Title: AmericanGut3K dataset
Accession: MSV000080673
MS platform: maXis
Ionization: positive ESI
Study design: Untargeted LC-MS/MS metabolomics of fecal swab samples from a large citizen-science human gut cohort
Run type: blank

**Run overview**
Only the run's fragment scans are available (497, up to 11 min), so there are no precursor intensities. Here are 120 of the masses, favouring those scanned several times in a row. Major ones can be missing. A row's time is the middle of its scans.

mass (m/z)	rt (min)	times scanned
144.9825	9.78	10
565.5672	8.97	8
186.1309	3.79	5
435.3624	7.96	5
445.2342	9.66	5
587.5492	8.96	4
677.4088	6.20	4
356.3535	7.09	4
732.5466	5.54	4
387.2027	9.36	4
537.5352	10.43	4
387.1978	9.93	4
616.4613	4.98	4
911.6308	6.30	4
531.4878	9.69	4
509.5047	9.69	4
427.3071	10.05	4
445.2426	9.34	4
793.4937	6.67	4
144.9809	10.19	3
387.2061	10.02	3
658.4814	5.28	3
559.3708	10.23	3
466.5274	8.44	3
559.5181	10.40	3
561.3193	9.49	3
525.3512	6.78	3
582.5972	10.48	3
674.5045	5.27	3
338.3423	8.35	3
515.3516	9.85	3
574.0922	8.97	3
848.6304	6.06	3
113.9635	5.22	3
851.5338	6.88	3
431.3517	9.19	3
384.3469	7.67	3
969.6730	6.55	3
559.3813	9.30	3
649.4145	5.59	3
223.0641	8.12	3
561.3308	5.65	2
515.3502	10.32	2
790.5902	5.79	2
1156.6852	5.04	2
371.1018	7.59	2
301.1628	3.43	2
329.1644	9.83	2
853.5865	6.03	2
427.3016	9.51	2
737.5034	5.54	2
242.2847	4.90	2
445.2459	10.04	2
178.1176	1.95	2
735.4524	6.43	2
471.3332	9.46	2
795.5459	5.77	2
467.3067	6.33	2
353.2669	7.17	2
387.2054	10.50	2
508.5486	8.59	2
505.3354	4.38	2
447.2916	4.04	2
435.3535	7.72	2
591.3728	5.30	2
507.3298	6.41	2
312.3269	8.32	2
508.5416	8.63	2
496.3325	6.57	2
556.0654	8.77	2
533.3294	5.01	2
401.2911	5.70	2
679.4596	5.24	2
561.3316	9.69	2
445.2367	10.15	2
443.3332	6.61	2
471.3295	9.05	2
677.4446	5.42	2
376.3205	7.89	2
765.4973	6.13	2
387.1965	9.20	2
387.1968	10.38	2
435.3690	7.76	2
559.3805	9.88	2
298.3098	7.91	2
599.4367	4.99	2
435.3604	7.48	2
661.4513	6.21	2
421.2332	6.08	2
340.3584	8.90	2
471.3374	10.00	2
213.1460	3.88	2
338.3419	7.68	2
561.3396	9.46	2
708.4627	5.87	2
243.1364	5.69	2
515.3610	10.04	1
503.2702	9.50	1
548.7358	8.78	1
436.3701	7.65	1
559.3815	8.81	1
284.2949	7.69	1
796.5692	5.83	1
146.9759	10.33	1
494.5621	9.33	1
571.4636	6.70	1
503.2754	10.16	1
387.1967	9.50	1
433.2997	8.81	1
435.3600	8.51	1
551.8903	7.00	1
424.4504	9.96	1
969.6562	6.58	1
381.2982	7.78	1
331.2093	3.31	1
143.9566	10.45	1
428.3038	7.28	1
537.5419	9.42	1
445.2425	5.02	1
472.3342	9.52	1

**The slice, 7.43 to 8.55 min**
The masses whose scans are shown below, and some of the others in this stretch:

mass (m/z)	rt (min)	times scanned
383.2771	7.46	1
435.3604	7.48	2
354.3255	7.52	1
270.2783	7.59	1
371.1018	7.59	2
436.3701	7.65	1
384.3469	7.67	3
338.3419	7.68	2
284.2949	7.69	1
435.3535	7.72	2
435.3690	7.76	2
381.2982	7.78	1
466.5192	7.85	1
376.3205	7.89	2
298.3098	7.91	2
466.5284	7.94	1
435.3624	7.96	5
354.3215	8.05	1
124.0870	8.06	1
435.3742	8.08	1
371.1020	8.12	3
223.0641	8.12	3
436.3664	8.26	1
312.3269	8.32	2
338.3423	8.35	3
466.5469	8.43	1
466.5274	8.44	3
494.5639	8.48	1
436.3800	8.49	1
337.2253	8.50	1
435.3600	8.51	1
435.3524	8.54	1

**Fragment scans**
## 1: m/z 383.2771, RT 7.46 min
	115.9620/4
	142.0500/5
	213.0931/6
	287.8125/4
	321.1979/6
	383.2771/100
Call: Tentative composition C22H39O5+. This scan alone may not settle the call.

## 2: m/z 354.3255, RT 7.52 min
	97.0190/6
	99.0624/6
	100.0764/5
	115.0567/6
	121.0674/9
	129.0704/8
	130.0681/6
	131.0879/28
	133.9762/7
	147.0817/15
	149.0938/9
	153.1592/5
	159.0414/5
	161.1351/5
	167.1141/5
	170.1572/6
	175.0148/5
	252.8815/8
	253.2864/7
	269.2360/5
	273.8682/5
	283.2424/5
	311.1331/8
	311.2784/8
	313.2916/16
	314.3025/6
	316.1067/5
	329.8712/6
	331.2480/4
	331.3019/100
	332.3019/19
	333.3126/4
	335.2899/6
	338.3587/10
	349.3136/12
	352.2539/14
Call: Low-mass fragments fit 129.0704 C10H9+, 100.0764 C5H10NO+.

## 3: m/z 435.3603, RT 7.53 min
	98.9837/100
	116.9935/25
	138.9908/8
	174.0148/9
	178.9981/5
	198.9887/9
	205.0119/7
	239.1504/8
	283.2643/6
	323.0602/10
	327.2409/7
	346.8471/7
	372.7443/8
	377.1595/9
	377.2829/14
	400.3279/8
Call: Tentatively Tris(2-ethylhexyl)phosphate, CCCCC(CC)COP(=O)(OCC(CC)CCCC)OCC(CC)CCCC or a related isomer (C24H51O4P, [M+H]+). Estimated probability 0.60.
Structure candidates for C24H51O4P [M+H]+, most likely first: Tris(2-ethylhexyl)phosphate, CCCCC(CC)COP(=O)(OCC(CC)CCCC)OCC(CC)CCCC: 39%; trioctyl phosphate, CCCCCCCCOP(=O)(OCCCCCCCC)OCCCCCCCC: 3%; something else: 58%
Peak formulas, by exact mass: 377.2829 C20H42O4P+ (C4H10 lost); 98.9837 H4O4P+

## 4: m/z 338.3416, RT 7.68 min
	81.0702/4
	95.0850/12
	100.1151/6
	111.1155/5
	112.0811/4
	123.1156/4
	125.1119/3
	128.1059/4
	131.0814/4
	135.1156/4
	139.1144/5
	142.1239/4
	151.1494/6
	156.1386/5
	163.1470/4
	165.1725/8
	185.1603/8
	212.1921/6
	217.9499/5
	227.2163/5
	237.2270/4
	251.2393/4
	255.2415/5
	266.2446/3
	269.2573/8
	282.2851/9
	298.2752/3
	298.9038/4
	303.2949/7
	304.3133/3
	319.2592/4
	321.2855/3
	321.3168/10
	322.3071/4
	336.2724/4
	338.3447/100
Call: Low-mass fragments fit 156.1386 C9H18NO+, 95.0850 C7H11+, 81.0702 C6H9+.

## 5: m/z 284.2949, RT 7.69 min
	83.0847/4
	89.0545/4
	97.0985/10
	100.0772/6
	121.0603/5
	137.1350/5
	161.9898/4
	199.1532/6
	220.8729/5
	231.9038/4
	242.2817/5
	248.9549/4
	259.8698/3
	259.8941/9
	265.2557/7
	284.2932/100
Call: Ion formula C18H38NO+; adduct and structure open.

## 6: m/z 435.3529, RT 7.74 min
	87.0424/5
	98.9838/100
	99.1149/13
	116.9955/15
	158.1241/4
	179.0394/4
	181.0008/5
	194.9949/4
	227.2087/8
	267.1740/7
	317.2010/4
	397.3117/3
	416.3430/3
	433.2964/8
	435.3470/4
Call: Tentative composition C24H48N2NaO3+. This scan alone may not settle the call. Estimated probability 0.54.
Structure candidates for C24H48N2O3 [M+Na]+, most likely first: 2-amino-6-(octadecanoylamino)hexanoic acid, CCCCCCCCCCCCCCCCCC(=O)NCCCCC(N)C(=O)O: 23%; something else: 77%

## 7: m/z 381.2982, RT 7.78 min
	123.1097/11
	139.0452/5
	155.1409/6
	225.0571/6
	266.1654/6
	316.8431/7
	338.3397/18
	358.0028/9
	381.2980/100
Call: Tentative composition C23H41O4+. This scan alone may not settle the call.

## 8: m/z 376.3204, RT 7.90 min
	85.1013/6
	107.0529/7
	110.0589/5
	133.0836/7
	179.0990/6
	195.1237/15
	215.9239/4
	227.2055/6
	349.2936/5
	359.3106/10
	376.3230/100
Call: Tentative composition C24H42NO2+.

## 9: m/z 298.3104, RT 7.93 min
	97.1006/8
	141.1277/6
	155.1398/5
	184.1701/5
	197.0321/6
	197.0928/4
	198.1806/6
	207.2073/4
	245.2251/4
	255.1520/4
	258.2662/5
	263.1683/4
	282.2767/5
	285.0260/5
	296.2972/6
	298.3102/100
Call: Ion formula C19H40NO+; adduct and structure open.

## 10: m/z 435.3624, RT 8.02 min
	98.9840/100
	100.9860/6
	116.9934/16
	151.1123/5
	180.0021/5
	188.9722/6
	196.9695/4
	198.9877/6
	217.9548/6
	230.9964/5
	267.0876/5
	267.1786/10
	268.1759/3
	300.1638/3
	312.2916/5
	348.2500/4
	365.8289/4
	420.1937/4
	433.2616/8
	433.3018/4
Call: Tentative composition C24H52O4P+. Estimated probability 0.62.
Structure candidates for C24H51O4P [M+H]+, most likely first: Tris(2-ethylhexyl)phosphate, CCCCC(CC)COP(=O)(OCC(CC)CCCC)OCC(CC)CCCC: 26%; something else: 74%
Peak formulas, by exact mass: 151.1123 C10H15O+; 98.9840 H4O4P+

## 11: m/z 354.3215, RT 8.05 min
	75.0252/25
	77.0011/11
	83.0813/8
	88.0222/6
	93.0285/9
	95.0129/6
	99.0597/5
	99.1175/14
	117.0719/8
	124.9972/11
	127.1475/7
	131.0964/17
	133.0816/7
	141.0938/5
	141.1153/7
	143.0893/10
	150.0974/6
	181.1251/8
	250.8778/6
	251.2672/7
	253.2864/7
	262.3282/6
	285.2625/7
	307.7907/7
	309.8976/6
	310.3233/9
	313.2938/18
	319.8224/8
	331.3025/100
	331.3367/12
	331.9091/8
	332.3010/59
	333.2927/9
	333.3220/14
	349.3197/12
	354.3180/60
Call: Low-mass fragments fit 127.1475 C9H19+, 99.1175 C7H15+, 95.0129 C5H3O2+.

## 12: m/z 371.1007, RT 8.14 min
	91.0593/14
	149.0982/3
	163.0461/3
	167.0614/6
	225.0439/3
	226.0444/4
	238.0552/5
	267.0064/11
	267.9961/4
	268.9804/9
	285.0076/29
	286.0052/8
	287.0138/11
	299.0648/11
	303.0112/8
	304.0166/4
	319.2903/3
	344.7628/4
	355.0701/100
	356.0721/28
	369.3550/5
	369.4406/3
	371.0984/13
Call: Likely siloxane background ion. Estimated probability 0.95.

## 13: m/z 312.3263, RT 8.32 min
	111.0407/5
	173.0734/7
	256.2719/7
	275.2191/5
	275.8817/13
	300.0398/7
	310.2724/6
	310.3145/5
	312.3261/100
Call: Tentative composition C20H42NO+. This scan alone may not settle the call.

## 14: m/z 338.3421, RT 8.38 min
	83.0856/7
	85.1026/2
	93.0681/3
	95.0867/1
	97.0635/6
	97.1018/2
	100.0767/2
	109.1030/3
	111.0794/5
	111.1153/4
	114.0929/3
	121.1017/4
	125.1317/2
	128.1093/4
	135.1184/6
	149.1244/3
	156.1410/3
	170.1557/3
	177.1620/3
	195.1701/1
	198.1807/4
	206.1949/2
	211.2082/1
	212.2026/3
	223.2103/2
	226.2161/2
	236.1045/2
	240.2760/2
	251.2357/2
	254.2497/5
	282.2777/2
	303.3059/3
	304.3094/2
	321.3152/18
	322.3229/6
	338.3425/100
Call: Ion formula C22H44NO+; adduct and structure open. This scan alone may not settle the call.

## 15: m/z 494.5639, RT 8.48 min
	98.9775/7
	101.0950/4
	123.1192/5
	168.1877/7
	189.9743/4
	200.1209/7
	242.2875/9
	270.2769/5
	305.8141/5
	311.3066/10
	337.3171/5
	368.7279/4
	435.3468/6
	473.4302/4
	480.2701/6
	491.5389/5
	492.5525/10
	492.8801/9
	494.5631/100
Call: Tentative composition C34H72N+. This scan alone may not settle the call.

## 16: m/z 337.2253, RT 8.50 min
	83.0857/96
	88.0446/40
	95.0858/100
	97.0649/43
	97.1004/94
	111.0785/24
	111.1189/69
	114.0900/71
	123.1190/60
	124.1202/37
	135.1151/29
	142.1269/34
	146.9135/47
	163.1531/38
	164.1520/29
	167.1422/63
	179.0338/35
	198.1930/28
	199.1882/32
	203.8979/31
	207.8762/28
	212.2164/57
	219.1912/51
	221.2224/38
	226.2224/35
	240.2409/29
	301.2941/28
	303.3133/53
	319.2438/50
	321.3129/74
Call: Low-mass fragments fit 97.1004 C7H13+, 97.0649 C6H9O+, 95.0858 C7H11+, 83.0857 C6H11+.

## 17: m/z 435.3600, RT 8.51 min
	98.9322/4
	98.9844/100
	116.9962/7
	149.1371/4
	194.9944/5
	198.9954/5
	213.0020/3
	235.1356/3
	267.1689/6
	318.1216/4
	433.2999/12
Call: Tentatively Tris(2-ethylhexyl)phosphate, CCCCC(CC)COP(=O)(OCC(CC)CCCC)OCC(CC)CCCC or a related isomer (C24H51O4P, [M+H]+). This scan alone may not settle the call. Estimated probability 0.59.
Structure candidates for C24H51O4P [M+H]+, most likely first: Tris(2-ethylhexyl)phosphate, CCCCC(CC)COP(=O)(OCC(CC)CCCC)OCC(CC)CCCC: 35%; trioctyl phosphate, CCCCCCCCOP(=O)(OCCCCCCCC)OCCCCCCCC: 3%; didodecyl hydrogen phosphate, CCCCCCCCCCCCOP(=O)(O)OCCCCCCCCCCCC: 3%; something else: 59%
Peak formulas, by exact mass: 98.9844 H4O4P+

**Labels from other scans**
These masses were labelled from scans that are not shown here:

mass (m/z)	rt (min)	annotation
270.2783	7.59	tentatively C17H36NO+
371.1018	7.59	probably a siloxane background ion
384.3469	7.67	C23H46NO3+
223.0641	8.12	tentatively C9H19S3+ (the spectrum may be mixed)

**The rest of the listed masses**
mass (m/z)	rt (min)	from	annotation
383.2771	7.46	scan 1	tentatively C22H39O5+
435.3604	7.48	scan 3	tentatively Tris(2-ethylhexyl)phosphate or an isomer, C24H51O4P [M+H]+, usually a lab contaminant
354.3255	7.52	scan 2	unlabelled
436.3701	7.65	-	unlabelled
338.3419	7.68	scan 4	unlabelled
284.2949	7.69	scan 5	probably C18H38NO+
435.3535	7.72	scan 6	tentatively C24H48N2NaO3+
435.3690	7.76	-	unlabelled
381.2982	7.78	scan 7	tentatively C23H41O4+
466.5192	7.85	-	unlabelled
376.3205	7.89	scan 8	tentatively C24H42NO2+
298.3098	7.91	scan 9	probably C19H40NO+
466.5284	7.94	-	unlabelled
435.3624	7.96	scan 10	tentatively C24H52O4P+
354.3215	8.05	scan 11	unlabelled
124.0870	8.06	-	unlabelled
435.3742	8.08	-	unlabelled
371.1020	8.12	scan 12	probably a siloxane background ion
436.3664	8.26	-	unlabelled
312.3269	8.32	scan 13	tentatively C20H42NO+
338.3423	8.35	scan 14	probably C22H44NO+
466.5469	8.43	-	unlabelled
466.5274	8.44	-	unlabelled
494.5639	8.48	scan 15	tentatively C34H72N+
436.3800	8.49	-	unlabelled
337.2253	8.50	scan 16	unlabelled
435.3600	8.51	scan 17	tentatively Tris(2-ethylhexyl)phosphate or an isomer, C24H51O4P [M+H]+, usually a lab contaminant
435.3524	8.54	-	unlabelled